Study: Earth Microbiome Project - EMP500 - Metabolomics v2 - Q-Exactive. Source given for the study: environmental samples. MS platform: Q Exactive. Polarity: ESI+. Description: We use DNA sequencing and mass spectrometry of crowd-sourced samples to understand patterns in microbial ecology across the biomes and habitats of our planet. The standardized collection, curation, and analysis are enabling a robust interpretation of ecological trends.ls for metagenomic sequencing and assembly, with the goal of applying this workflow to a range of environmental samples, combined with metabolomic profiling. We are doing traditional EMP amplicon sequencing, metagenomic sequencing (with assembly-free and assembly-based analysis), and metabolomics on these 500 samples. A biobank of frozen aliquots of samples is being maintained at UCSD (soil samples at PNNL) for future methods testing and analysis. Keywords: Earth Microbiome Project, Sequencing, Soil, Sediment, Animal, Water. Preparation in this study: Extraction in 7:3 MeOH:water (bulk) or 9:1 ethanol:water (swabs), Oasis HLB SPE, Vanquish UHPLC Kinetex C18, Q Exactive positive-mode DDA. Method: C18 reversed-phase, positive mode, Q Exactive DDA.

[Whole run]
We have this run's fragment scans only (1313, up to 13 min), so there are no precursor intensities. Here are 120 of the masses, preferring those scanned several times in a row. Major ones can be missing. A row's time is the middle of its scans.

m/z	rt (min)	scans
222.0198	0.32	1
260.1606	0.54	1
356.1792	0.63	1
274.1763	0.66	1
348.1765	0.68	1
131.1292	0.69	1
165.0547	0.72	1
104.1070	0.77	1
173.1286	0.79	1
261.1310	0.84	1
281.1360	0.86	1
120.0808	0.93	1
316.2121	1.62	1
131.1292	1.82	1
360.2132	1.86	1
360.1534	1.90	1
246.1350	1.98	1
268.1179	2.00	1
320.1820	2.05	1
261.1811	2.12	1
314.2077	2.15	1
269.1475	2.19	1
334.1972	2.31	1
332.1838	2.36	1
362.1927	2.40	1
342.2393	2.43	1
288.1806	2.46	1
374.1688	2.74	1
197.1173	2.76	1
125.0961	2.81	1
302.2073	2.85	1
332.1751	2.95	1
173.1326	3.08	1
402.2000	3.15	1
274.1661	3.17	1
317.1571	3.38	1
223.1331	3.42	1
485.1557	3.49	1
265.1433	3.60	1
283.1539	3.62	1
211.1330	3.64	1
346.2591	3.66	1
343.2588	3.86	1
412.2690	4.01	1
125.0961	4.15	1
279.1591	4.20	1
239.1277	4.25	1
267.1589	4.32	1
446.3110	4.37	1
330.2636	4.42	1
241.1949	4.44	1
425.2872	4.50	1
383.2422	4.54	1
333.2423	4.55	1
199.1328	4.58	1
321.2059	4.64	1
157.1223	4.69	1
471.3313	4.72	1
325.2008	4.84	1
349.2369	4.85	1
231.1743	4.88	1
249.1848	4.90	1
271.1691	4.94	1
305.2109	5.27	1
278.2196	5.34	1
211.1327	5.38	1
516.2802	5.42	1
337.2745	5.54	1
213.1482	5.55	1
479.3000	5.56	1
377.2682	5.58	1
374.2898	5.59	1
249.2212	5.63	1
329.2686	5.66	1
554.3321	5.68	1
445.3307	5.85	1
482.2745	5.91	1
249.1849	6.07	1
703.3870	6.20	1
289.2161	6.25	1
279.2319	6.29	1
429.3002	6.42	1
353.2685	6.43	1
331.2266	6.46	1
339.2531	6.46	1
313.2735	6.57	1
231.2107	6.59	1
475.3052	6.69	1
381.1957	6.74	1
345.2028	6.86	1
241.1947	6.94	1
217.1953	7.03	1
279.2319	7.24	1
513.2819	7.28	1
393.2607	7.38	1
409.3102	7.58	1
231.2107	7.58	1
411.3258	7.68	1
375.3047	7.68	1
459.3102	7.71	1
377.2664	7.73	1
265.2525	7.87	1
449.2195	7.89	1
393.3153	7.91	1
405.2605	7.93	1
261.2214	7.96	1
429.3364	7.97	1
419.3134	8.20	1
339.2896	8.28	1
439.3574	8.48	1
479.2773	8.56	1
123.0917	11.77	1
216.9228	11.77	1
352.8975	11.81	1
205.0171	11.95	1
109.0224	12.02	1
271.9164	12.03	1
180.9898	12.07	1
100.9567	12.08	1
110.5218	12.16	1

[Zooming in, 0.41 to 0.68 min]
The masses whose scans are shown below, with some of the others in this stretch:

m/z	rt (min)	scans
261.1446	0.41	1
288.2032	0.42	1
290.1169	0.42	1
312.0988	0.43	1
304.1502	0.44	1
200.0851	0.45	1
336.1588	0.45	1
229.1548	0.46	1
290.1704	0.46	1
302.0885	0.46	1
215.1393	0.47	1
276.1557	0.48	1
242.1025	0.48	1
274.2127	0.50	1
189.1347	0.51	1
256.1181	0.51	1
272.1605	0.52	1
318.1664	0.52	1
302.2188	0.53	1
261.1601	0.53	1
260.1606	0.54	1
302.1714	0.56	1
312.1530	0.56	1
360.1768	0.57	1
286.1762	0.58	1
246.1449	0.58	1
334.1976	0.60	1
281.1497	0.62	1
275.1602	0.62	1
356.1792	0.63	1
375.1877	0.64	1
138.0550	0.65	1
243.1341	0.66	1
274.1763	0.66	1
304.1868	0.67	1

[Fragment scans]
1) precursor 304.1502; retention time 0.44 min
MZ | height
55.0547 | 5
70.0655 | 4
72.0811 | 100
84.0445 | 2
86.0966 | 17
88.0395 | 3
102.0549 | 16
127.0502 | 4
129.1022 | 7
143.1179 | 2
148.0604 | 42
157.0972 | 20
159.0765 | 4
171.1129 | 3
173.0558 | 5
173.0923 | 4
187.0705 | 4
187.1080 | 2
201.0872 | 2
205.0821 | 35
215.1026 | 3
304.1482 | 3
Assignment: [M+H]+ of C12H21N3O6; a weak lead is Val-Gly-Glu, CC(C)C(N)C(=O)NCC(=O)NC(CCC(=O)O)C(=O)O or something close to it. (p = 0.63).
Assigned peaks: m/z 304.1482 C12H22N3O6+ precursor; m/z 205.0821 C7H13N2O5+ (C5H9NO lost); m/z 187.0705 C7H11N2O4+; m/z 173.0923 C7H13N2O3+; m/z 173.0558 C6H9N2O4+; m/z 157.0972 C7H13N2O2+; m/z 148.0604 C5H10NO4+; m/z 129.1022 C6H13N2O+; m/z 102.0549 C4H8NO2+; m/z 86.0966 C5H12N+; m/z 72.0811 C4H10N+; m/z 55.0547 C4H7+

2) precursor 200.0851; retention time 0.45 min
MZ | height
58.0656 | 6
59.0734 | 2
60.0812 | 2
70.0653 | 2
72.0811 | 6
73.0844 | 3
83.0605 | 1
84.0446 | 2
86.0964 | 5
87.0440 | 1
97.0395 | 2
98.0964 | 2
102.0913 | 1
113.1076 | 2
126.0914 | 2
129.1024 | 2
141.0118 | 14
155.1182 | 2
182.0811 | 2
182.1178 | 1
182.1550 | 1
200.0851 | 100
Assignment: Precursor loses C3H9N to 141.0118. Low-mass fragments fit 126.0914 C7H12NO+, 113.1076 C6H13N2+, 98.0964 C6H12N+, 97.0395 C4H5N2O+, 86.0964 C5H12N+, 84.0446 C4H6NO+, 83.0605 C4H7N2+, 72.0811 C4H10N+, 70.0653 C4H8N+, 60.0812 C3H10N+. Commonly read as 86.0964 (leucine or isoleucine immonium), though other structures fit. No formula scored well. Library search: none.

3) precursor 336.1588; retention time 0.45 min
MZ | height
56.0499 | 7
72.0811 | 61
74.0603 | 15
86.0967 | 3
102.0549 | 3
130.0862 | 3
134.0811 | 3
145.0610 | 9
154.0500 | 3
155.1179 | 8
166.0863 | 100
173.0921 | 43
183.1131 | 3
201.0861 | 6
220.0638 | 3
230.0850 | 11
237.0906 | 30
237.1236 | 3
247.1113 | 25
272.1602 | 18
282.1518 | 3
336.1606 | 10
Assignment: Likely formula C13H25N3O5S ([M+H]+, ion C13H26N3O5S+). (p = 0.98).
Assigned peaks: m/z 336.1606 C13H26N3O5S+ precursor; m/z 272.1602 C12H22N3O4+ (CH4OS lost); m/z 247.1113 C10H19N2O3S+ (C3H7NO2 lost); m/z 237.0906 C8H17N2O4S+ (C5H9NO lost); m/z 230.0850 C10H16NO3S+; m/z 201.0861 C8H13N2O4+; m/z 173.0921 C7H13N2O3+; m/z 166.0863 C9H12NO2+; m/z 155.1179 C8H15N2O+; m/z 145.0610 C5H9N2O3+; m/z 74.0603 C3H8NO+; m/z 72.0811 C4H10N+; m/z 56.0499 C3H6N+

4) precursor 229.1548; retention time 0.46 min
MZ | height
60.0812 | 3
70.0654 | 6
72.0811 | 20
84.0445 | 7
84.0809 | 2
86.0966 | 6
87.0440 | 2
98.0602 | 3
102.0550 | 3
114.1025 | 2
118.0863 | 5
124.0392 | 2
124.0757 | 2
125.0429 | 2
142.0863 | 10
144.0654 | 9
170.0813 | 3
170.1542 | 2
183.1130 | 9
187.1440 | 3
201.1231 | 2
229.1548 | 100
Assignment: [M]+ of C11H21N2O3; best candidate, uncertain: Tmap, CC(C(=O)N1CCCC1C(=O)[O-])[N+](C)(C)C. (p = 0.67).
Ranked candidates for C11H20N2O3 [M]+: Tmap, CC(C(=O)N1CCCC1C(=O)[O-])[N+](C)(C)C, p=0.67; not listed, p=0.33
Assigned peaks: m/z 229.1548 C11H21N2O3+ precursor; m/z 201.1231 C9H17N2O3+ (C2H4 lost); m/z 187.1440 C9H19N2O2+ (C2H2O lost); m/z 183.1130 C9H15N2O2+ (C2H6O lost); m/z 170.1542 C10H20NO+ (CHNO2 lost); m/z 170.0813 C8H12NO3+ (C3H9N lost); m/z 144.0654 C6H10NO3+ (C5H11N lost); m/z 142.0863 C7H12NO2+ (C4H9NO lost); m/z 124.0757 C7H10NO+; m/z 124.0392 C6H6NO2+; m/z 118.0863 C5H12NO2+; m/z 102.0550 C4H8NO2+; m/z 98.0602 C5H8NO+; m/z 87.0440 C4H7O2+; m/z 86.0966 C5H12N+; m/z 84.0809 C5H10N+; m/z 84.0445 C4H6NO+; m/z 72.0811 C4H10N+; m/z 70.0654 C4H8N+; m/z 60.0812 C3H10N+

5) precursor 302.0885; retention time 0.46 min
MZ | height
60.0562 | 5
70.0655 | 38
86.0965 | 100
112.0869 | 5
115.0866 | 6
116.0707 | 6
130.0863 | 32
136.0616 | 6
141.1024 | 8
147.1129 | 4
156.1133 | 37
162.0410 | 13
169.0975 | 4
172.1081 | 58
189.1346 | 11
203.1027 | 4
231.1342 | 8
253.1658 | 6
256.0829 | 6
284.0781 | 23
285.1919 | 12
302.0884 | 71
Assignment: Precursor loses H2O to 284.0781. Low-mass fragments fit 172.1081 C7H14N3O2+, 162.0410 C6H4N5O+, 156.1133 C7H14N3O+, 141.1024 C7H13N2O+, 136.0616 C5H6N5+, 130.0863 C6H12NO2+, 116.0707 C5H10NO2+, 115.0866 C5H11N2O+, 86.0965 C5H12N+, 70.0655 C4H8N+. Commonly read as 86.0965 (leucine or isoleucine immonium), 70.0655 (proline immonium), though other structures fit. No formula scored well. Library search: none.

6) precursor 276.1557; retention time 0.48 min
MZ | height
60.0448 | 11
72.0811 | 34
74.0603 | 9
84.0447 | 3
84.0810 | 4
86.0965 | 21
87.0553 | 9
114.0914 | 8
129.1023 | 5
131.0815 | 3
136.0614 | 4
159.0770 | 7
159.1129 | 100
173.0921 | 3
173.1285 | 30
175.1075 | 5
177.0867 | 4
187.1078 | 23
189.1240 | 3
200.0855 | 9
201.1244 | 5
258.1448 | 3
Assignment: Likely formula C11H21N3O5 ([M+H]+, ion C11H22N3O5+). (p = 0.97).
Assigned peaks: m/z 187.1078 C8H15N2O3+ (C3H7NO2 lost); m/z 177.0867 C6H13N2O4+ (C5H9NO lost); m/z 175.1075 C7H15N2O3+; m/z 173.1285 C8H17N2O2+; m/z 159.1129 C7H15N2O2+; m/z 159.0770 C6H11N2O3+; m/z 129.1023 C6H13N2O+; m/z 114.0914 C6H12NO+; m/z 87.0553 C3H7N2O+; m/z 86.0965 C5H12N+; m/z 84.0810 C5H10N+; m/z 74.0603 C3H8NO+; m/z 72.0811 C4H10N+; m/z 60.0448 C2H6NO+

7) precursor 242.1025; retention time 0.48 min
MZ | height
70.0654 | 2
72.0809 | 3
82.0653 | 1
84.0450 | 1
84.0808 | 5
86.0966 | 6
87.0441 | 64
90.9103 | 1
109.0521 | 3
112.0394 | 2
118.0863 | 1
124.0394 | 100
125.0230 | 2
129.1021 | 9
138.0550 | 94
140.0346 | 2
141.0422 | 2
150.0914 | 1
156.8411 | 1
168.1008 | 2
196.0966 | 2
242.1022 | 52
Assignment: Composition C11H16NO5+; not identified further. This ion alone may not settle the call. (p = 0.94).
Assigned peaks: m/z 242.1022 C11H16NO5+ precursor; m/z 138.0550 C7H8NO2+; m/z 124.0394 C6H6NO2+; m/z 87.0441 C4H7O2+; m/z 86.0966 C5H12N+; m/z 84.0808 C5H10N+

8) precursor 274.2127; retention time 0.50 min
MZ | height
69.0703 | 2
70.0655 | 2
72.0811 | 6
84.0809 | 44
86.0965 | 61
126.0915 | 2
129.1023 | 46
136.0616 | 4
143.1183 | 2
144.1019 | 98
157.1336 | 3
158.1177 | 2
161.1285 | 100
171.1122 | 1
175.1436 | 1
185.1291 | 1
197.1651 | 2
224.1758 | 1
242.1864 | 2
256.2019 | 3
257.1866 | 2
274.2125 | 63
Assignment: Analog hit: isoleucyl-lysine | CCC(C)C(N)C(=O)NC(CCCCN)C(=O)O | [M+H]+ | delta +14.0157 | +CH2. Likely C13H27N3O3, observed as [M+H]+. Reads as one more CH2 (methylated form or homolog). Treat the relationship as a lead only.
Assigned peaks: m/z 274.2125 C13H28N3O3+ precursor; m/z 257.1866 C13H25N2O3+ (NH3 lost); m/z 256.2019 C13H26N3O2+ (H2O lost); m/z 242.1864 C12H24N3O2+ (CH4O lost); m/z 161.1285 C7H17N2O2+; m/z 157.1336 C8H17N2O+; m/z 144.1019 C7H14NO2+; m/z 143.1183 C7H15N2O+; m/z 129.1023 C6H13N2O+; m/z 86.0965 C5H12N+; m/z 84.0809 C5H10N+; m/z 72.0811 C4H10N+; m/z 70.0655 C4H8N+; m/z 69.0703 C5H9+

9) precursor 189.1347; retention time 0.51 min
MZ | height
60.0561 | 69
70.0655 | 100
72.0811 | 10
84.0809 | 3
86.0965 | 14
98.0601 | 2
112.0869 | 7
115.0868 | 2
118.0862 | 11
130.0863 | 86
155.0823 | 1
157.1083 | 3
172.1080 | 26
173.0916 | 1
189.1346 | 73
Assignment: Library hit: Arginine methyl ester; C7H16N4O2; [M+H]+; C(N)(N)=NCCCC(N)C(=O)OC.
Assigned peaks: m/z 189.1346 C7H17N4O2+ precursor; m/z 172.1080 C7H14N3O2+ (NH3 lost); m/z 157.1083 C6H13N4O+ (CH4O lost); m/z 130.0863 C6H12NO2+ (CH5N3 lost); m/z 112.0869 C5H10N3+ (C2H7NO2 lost); m/z 70.0655 C4H8N+

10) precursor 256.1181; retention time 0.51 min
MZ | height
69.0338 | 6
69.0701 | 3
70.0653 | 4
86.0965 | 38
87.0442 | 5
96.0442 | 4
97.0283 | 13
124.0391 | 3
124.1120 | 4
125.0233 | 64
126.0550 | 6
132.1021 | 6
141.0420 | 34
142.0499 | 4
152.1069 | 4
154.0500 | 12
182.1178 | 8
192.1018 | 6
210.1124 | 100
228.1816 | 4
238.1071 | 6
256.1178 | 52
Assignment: Likely formula C12H17NO5 ([M+H]+, ion C12H18NO5+). (p = 0.93). Class: Carboxylic acids and derivatives.
Assigned peaks: m/z 256.1178 C12H18NO5+ precursor; m/z 238.1071 C12H16NO4+ (H2O lost); m/z 210.1124 C11H16NO3+ (CH2O2 lost); m/z 192.1018 C11H14NO2+ (CH2O2 + H2O lost); m/z 182.1178 C10H16NO2+ (C2H2O3 lost); m/z 154.0500 C7H8NO3+; m/z 152.1069 C9H14NO+; m/z 142.0499 C6H8NO3+; m/z 141.0420 C6H7NO3+•; m/z 132.1021 C6H14NO2+; m/z 126.0550 C6H8NO2+; m/z 125.0233 C6H5O3+; m/z 97.0283 C5H5O2+; m/z 87.0442 C4H7O2+; m/z 86.0965 C5H12N+; m/z 69.0338 C4H5O+

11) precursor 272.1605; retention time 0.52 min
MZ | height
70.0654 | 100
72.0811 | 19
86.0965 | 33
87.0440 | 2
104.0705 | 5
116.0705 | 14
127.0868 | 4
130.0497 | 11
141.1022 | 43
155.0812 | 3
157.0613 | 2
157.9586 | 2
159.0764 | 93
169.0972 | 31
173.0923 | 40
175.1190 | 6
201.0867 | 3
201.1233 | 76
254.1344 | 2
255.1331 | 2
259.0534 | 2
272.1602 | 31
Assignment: Likely formula C12H21N3O4 ([M+H]+, ion C12H22N3O4+). (p = 0.97).
Assigned peaks: m/z 272.1602 C12H22N3O4+ precursor; m/z 201.1233 C9H17N2O3+ (C3H5NO lost); m/z 173.0923 C7H13N2O3+ (C5H9NO lost); m/z 169.0972 C8H13N2O2+; m/z 159.0764 C6H11N2O3+; m/z 141.1022 C7H13N2O+; m/z 130.0497 C5H8NO3+; m/z 127.0868 C6H11N2O+; m/z 116.0705 C5H10NO2+; m/z 104.0705 C4H10NO2+; m/z 86.0965 C5H12N+; m/z 72.0811 C4H10N+; m/z 70.0654 C4H8N+

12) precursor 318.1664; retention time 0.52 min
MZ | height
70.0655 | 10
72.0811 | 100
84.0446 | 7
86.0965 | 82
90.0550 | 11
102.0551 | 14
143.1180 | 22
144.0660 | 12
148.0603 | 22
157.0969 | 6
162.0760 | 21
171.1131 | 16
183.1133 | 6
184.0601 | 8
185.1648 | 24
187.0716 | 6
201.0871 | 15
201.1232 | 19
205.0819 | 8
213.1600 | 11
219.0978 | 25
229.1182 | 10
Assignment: Likely formula C13H23N3O6 ([M+H]+, ion C13H24N3O6+). (p = 0.94).
Ranked candidates for C13H23N3O6 [M+H]+: Ala-Val-Glu, CC(N)C(=O)NC(C(=O)NC(CCC(=O)O)C(=O)O)C(C)C, p=0.08; Val-Ala-Glu, CC(NC(=O)C(N)C(C)C)C(=O)NC(CCC(=O)O)C(=O)O, p=0.07; Gly-Ile-Glu, CCC(C)C(NC(=O)CN)C(=O)NC(CCC(=O)O)C(=O)O, p=0.03; not listed, p=0.82
Assigned peaks: m/z 229.1182 C10H17N2O4+ (C3H7NO2 lost); m/z 219.0978 C8H15N2O5+ (C5H9NO lost); m/z 213.1600 C11H21N2O2+; m/z 205.0819 C7H13N2O5+; m/z 201.1232 C9H17N2O3+; m/z 201.0871 C8H13N2O4+; m/z 187.0716 C7H11N2O4+; m/z 185.1648 C10H21N2O+; m/z 184.0601 C8H10NO4+; m/z 183.1133 C9H15N2O2+; m/z 171.1131 C8H15N2O2+; m/z 162.0760 C6H12NO4+; m/z 157.0969 C7H13N2O2+; m/z 148.0603 C5H10NO4+; m/z 144.0660 C6H10NO3+; m/z 143.1180 C7H15N2O+; m/z 102.0551 C4H8NO2+; m/z 90.0550 C3H8NO2+; m/z 86.0965 C5H12N+; m/z 84.0446 C4H6NO+; m/z 72.0811 C4H10N+; m/z 70.0655 C4H8N+

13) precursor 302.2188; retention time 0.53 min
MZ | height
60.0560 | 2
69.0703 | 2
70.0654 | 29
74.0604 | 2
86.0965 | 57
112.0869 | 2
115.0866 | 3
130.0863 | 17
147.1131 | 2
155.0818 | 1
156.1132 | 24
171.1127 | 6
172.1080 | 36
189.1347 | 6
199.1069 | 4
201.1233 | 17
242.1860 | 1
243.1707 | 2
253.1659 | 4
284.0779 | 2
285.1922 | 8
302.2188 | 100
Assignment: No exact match. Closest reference: isoleucylarginine, CCC(C)C(N)C(=O)NC(CCCN=C(N)N)C(=O)O ([M+H]+ 288.2030), shifted by +14.0157 (+CH2). That gives C13H27N5O3 ([M+H]+). The formula is firmer than the structure.
Assigned peaks: m/z 302.2188 C13H28N5O3+ precursor; m/z 253.1659 C12H21N4O2+; m/z 243.1707 C12H23N2O3+ (CH5N3 lost); m/z 242.1860 C12H24N3O2+ (CH4N2O lost); m/z 201.1233 C9H17N2O3+; m/z 189.1347 C7H17N4O2+; m/z 172.1080 C7H14N3O2+; m/z 156.1132 C7H14N3O+; m/z 130.0863 C6H12NO2+; m/z 115.0866 C5H11N2O+; m/z 112.0869 C5H10N3+; m/z 86.0965 C5H12N+; m/z 70.0654 C4H8N+; m/z 69.0703 C5H9+

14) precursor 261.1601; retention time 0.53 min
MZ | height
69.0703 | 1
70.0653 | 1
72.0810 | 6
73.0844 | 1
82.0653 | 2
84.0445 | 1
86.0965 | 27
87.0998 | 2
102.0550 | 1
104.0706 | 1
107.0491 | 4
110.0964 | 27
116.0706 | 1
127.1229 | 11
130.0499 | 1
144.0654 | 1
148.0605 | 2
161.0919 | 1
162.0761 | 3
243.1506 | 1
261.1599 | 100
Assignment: Likely formula C15H20N2O2 ([M+H]+, ion C15H21N2O2+). (p = 0.98).
Assigned peaks: m/z 261.1599 C15H21N2O2+ precursor; m/z 127.1229 C7H15N2+; m/z 110.0964 C7H12N+; m/z 107.0491 C7H7O+; m/z 86.0965 C5H12N+; m/z 82.0653 C5H8N+; m/z 72.0810 C4H10N+

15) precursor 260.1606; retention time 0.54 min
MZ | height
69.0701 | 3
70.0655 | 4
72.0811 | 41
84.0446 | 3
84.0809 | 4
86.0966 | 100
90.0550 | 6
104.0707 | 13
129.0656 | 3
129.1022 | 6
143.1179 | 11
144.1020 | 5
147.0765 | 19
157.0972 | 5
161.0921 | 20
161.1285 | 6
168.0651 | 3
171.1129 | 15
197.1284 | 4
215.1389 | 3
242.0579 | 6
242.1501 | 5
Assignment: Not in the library, but it fragments like Leu-Glu (CC(C)CC(N)C(=O)NC(CCC(=O)O)C(=O)O) offset by -0.9840 = +HN -O. Ion C11H22N3O4+, neutral C11H21N3O4. The link is tentative.
Assigned peaks: m/z 242.1501 C11H20N3O3+ (H2O lost); m/z 215.1389 C10H19N2O3+ (CH3NO lost); m/z 171.1129 C8H15N2O2+ (C3H7NO2 lost); m/z 161.0921 C6H13N2O3+ (C5H9NO lost); m/z 147.0765 C5H11N2O3+; m/z 143.1179 C7H15N2O+; m/z 129.1022 C6H13N2O+; m/z 129.0656 C5H9N2O2+; m/z 86.0966 C5H12N+; m/z 84.0809 C5H10N+; m/z 84.0446 C4H6NO+; m/z 72.0811 C4H10N+; m/z 70.0655 C4H8N+; m/z 69.0701 C5H9+

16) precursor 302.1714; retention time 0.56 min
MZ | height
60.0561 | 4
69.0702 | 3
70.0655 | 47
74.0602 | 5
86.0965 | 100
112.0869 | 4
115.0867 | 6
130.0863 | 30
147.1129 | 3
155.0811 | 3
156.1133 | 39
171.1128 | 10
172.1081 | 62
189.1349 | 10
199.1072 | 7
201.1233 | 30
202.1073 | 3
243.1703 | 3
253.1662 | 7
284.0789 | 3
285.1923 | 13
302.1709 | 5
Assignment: Precursor loses C6H10O4 to 156.1133. Low-mass fragments fit 172.1081 C7H14N3O2+, 171.1128 C8H15N2O2+, 156.1133 C7H14N3O+, 130.0863 C6H12NO2+, 115.0867 C5H11N2O+, 86.0965 C5H12N+, 74.0602 C3H8NO+, 70.0655 C4H8N+. Commonly read as 86.0965 (leucine or isoleucine immonium), 70.0655 (proline immonium), though other structures fit. Ranked ion formulas (unconfirmed): C13H24N3O5+, score 0.12. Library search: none.

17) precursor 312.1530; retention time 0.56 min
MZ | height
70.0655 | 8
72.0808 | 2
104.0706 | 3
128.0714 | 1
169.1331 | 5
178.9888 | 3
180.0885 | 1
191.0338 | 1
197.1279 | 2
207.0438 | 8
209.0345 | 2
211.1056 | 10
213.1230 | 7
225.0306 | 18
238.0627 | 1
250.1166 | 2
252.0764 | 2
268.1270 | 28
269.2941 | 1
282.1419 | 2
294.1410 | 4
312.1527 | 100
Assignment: Likely formula C12H23N3O5 ([M+Na]+, ion C12H23N3NaO5+). A better scan would help confirm this. (p = 0.89).
Assigned peaks: m/z 312.1527 C12H23N3NaO5+ precursor; m/z 282.1419 C11H21N3NaO4+ (CH2O lost); m/z 268.1270 C10H19N3NaO4+ (C2H4O lost); m/z 250.1166 C10H17N3NaO3+ (C2H6O2 lost); m/z 213.1230 C10H17N2O3+ (C2H6NNaO2 lost); m/z 211.1056 C8H16N2NaO3+; m/z 197.1279 C10H17N2O2+; m/z 169.1331 C9H17N2O+; m/z 104.0706 C4H10NO2+; m/z 72.0808 C4H10N+; m/z 70.0655 C4H8N+

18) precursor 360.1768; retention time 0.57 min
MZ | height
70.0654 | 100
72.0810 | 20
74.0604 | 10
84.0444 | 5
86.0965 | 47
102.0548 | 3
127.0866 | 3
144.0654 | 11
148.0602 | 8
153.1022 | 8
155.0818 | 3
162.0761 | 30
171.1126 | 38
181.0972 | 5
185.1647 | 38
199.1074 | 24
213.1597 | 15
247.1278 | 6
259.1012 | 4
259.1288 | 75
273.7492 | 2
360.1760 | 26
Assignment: Likely formula C15H25N3O7 ([M+H]+, ion C15H26N3O7+). (p = 1.00).
Assigned peaks: m/z 360.1760 C15H26N3O7+ precursor; m/z 259.1288 C11H19N2O5+; m/z 247.1278 C10H19N2O5+; m/z 213.1597 C11H21N2O2+; m/z 199.1074 C9H15N2O3+; m/z 185.1647 C10H21N2O+; m/z 181.0972 C9H13N2O2+; m/z 171.1126 C8H15N2O2+; m/z 162.0761 C6H12NO4+; m/z 153.1022 C8H13N2O+; m/z 148.0602 C5H10NO4+; m/z 144.0654 C6H10NO3+; m/z 86.0965 C5H12N+; m/z 84.0444 C4H6NO+; m/z 74.0604 C3H8NO+; m/z 72.0810 C4H10N+; m/z 70.0654 C4H8N+

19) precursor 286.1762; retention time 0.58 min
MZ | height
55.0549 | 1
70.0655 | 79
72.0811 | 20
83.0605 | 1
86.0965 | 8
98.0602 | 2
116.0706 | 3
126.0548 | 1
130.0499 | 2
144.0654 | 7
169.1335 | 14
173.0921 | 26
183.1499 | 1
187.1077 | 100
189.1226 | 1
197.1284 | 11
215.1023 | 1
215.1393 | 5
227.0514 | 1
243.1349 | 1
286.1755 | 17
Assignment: [M+H]+ of C13H23N3O4; a weak lead is Val-Pro-Ala, CC(NC(=O)C1CCCN1C(=O)C(N)C(C)C)C(=O)O or something close to it. (p = 0.50).
Assigned peaks: m/z 286.1755 C13H24N3O4+ precursor; m/z 215.1393 C10H19N2O3+ (C3H5NO lost); m/z 197.1284 C10H17N2O2+ (C3H7NO2 lost); m/z 187.1077 C8H15N2O3+ (C5H9NO lost); m/z 173.0921 C7H13N2O3+; m/z 169.1335 C9H17N2O+; m/z 144.0654 C6H10NO3+; m/z 86.0965 C5H12N+; m/z 72.0811 C4H10N+; m/z 70.0655 C4H8N+

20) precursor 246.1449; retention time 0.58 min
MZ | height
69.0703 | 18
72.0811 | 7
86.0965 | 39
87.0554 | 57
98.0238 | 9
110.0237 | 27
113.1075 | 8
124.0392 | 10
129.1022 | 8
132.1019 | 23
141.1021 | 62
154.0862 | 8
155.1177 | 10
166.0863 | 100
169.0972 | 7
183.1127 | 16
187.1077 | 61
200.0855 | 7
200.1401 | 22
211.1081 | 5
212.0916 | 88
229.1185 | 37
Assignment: Likely formula C10H19N3O4 ([M+H]+, ion C10H20N3O4+). (p = 0.99).
Ranked candidates for C10H19N3O4 [M+H]+: Asparaginyl-Isoleucine, CCC(C)C(NC(=O)C(N)CC(N)=O)C(=O)O, p=0.18; Asn-Leu, CC(C)CC(NC(=O)C(N)CC(N)=O)C(=O)O, p=0.04; not listed, p=0.78
Assigned peaks: m/z 229.1185 C10H17N2O4+ (NH3 lost); m/z 211.1081 C10H15N2O3+ (H2O + NH3 lost); m/z 200.1401 C9H18N3O2+ (CH2O2 lost); m/z 187.1077 C8H15N2O3+ (C2H5NO lost); m/z 183.1127 C9H15N2O2+ (CH5NO2 lost); m/z 169.0972 C8H13N2O2+ (C2H7NO2 lost); m/z 166.0863 C9H12NO2+; m/z 155.1177 C8H15N2O+ (C2H5NO3 lost); m/z 154.0862 C8H12NO2+ (C2H8N2O2 lost); m/z 141.1021 C7H13N2O+; m/z 132.1019 C6H14NO2+; m/z 129.1022 C6H13N2O+; m/z 124.0392 C6H6NO2+; m/z 113.1075 C6H13N2+; m/z 110.0237 C5H4NO2+; m/z 98.0238 C4H4NO2+; m/z 87.0554 C3H7N2O+; m/z 86.0965 C5H12N+; m/z 72.0811 C4H10N+; m/z 69.0703 C5H9+

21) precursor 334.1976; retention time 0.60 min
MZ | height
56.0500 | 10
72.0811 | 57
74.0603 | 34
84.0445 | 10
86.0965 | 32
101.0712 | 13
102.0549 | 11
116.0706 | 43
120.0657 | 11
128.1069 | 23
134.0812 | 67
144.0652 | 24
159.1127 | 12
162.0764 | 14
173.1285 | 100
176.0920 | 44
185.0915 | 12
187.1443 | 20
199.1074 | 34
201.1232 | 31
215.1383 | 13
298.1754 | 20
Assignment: Likely formula C14H27N3O6 ([M+H]+, ion C14H28N3O6+). (p = 0.98).
Assigned peaks: m/z 298.1754 C14H24N3O4+ (2 H2O lost); m/z 215.1383 C10H19N2O3+; m/z 201.1232 C9H17N2O3+; m/z 199.1074 C9H15N2O3+; m/z 187.1443 C9H19N2O2+; m/z 185.0915 C8H13N2O3+; m/z 176.0920 C7H14NO4+; m/z 173.1285 C8H17N2O2+; m/z 162.0764 C6H12NO4+; m/z 159.1127 C7H15N2O2+; m/z 144.0652 C6H10NO3+; m/z 134.0812 C5H12NO3+; m/z 128.1069 C7H14NO+; m/z 120.0657 C4H10NO3+; m/z 116.0706 C5H10NO2+; m/z 102.0549 C4H8NO2+; m/z 101.0712 C4H9N2O+; m/z 86.0965 C5H12N+; m/z 84.0445 C4H6NO+; m/z 74.0603 C3H8NO+; m/z 72.0811 C4H10N+; m/z 56.0500 C3H6N+

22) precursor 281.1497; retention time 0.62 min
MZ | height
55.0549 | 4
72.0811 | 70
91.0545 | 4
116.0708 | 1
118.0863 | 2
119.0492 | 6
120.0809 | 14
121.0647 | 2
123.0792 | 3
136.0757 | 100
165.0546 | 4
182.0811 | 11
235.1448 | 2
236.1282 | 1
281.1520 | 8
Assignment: [M+H]+ of C14H20N2O4; a weak lead is Val-Tyr, CC(C)C(N)C(=O)NC(Cc1ccc(O)cc1)C(=O)O or something close to it. (p = 0.69).
Ranked candidates for C14H20N2O4 [M+H]+: Val-Tyr, CC(C)C(N)C(=O)NC(Cc1ccc(O)cc1)C(=O)O, p=0.22; Tyrosyl-Valine, CC(C)C(NC(=O)C(N)Cc1ccc(O)cc1)C(=O)O, p=0.05; not listed, p=0.73
Assigned peaks: m/z 281.1520 C14H21N2O4+ precursor; m/z 182.0811 C9H12NO3+ (C5H9NO lost); m/z 165.0546 C9H9O3+; m/z 136.0757 C8H10NO+; m/z 120.0809 C8H10N+; m/z 119.0492 C8H7O+; m/z 72.0811 C4H10N+; m/z 55.0549 C4H7+

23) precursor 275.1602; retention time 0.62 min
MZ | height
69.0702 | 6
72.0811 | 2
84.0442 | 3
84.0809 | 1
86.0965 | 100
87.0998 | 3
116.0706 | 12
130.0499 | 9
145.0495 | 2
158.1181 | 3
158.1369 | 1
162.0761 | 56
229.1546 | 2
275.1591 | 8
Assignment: Likely formula C12H22N2O5 ([M+H]+, ion C12H23N2O5+). (p = 1.00).
Assigned peaks: m/z 275.1591 C12H23N2O5+ precursor; m/z 162.0761 C6H12NO4+; m/z 130.0499 C5H8NO3+; m/z 116.0706 C5H10NO2+; m/z 86.0965 C5H12N+; m/z 69.0702 C5H9+

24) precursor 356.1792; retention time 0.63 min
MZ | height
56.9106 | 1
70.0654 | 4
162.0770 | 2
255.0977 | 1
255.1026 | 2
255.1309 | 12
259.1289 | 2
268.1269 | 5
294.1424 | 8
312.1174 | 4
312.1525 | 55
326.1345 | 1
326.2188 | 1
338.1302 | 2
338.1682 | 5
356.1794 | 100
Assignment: Comes out with scan 21, and the two masses fit one molecule, C14H27N3O6, as [M+H]+ there and [M+Na]+ here. The ion is then C14H27N3NaO6+.
Assigned peaks: m/z 356.1794 C14H27N3NaO6+ precursor; m/z 338.1682 C14H25N3NaO5+ (H2O lost); m/z 312.1525 C12H23N3NaO5+ (C2H4O lost); m/z 312.1174 C11H19N3NaO6+ (C3H8 lost); m/z 294.1424 C12H21N3NaO4+ (C2H6O2 lost); m/z 268.1269 C10H19N3NaO4+ (C4H8O2 lost); m/z 255.1309 C10H20N2NaO4+; m/z 70.0654 C4H8N+

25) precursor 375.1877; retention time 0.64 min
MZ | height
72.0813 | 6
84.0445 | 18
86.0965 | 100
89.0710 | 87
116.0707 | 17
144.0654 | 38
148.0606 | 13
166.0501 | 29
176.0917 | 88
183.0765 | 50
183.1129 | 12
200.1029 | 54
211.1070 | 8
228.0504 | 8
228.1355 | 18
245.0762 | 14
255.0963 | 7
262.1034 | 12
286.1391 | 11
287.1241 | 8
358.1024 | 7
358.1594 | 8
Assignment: Likely formula C15H26N4O7 ([M+H]+, ion C15H27N4O7+). (p = 0.97).
Assigned peaks: m/z 287.1241 C12H19N2O6+ (C3H8N2O lost); m/z 286.1391 C12H20N3O5+ (C3H7NO2 lost); m/z 262.1034 C9H16N3O6+; m/z 245.0762 C9H13N2O6+; m/z 228.0504 C9H10NO6+; m/z 211.1070 C10H15N2O3+; m/z 200.1029 C8H14N3O3+; m/z 183.1129 C9H15N2O2+; m/z 183.0765 C8H11N2O3+; m/z 176.0917 C7H14NO4+; m/z 166.0501 C8H8NO3+; m/z 148.0606 C5H10NO4+; m/z 144.0654 C6H10NO3+; m/z 116.0707 C5H10NO2+; m/z 89.0710 C3H9N2O+; m/z 86.0965 C5H12N+; m/z 84.0445 C4H6NO+; m/z 72.0813 C4H10N+

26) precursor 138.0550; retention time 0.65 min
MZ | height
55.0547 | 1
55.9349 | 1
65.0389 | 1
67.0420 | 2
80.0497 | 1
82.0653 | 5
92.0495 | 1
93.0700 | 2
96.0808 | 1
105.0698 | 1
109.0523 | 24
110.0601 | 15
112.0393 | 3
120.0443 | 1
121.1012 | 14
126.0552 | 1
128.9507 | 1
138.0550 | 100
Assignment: Composition C7H8NO2+; not identified further. (p = 1.00).
Assigned peaks: m/z 138.0550 C7H8NO2+ precursor; m/z 112.0393 C5H6NO2+ (C2H2 lost); m/z 110.0601 C6H8NO+ (CO lost); m/z 109.0523 C6H7NO+•; m/z 82.0653 C5H8N+ (C2O2 lost); m/z 80.0497 C5H6N+ (C2H2O2 lost)

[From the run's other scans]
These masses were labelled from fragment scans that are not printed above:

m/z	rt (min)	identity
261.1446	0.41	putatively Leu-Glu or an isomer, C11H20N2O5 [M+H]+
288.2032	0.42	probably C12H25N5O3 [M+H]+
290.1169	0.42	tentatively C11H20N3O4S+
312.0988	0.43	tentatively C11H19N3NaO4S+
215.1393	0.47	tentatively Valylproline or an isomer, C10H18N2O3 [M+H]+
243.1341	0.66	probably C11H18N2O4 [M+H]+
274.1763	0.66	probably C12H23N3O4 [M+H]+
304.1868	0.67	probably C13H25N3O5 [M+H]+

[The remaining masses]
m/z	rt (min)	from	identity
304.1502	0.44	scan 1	tentatively Val-Gly-Glu or an isomer, C12H21N3O6 [M+H]+
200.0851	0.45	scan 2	no label
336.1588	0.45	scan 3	probably C13H25N3O5S [M+H]+
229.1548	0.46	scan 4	tentatively Tmap, C11H21N2O3 [M]+
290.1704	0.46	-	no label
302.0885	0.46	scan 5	no label
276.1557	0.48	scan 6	probably C11H21N3O5 [M+H]+
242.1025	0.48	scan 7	probably C11H16NO5+
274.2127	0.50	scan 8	probably C13H27N3O3 [M+H]+
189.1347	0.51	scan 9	putatively Arginine methyl ester, C7H16N4O2 [M+H]+
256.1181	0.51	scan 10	probably C12H17NO5 [M+H]+
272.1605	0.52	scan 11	probably C12H21N3O4 [M+H]+
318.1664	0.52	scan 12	probably C13H23N3O6 [M+H]+
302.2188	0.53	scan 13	probably C13H27N5O3 [M+H]+
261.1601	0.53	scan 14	probably C15H20N2O2 [M+H]+
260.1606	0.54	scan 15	C11H22N3O4+
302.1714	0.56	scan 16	no label
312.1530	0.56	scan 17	probably C12H23N3O5 [M+Na]+
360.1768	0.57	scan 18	probably C15H25N3O7 [M+H]+
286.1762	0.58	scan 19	tentatively Val-Pro-Ala or an isomer, C13H23N3O4 [M+H]+
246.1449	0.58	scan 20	probably C10H19N3O4 [M+H]+
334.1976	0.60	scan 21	probably C14H27N3O6 [M+H]+
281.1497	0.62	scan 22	tentatively Val-Tyr or an isomer, C14H20N2O4 [M+H]+
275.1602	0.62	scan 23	probably C12H22N2O5 [M+H]+
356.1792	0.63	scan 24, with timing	probably [M+Na]+ of the molecule that gives 334.1976 (C14H27N3O6)
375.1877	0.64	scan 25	probably C15H26N4O7 [M+H]+
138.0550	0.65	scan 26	C7H8NO2+

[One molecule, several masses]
- At 0.60 min, 2 masses probably come from one molecule, C14H27N3O6: 334.1976 [M+H]+ and 356.1792 [M+Na]+.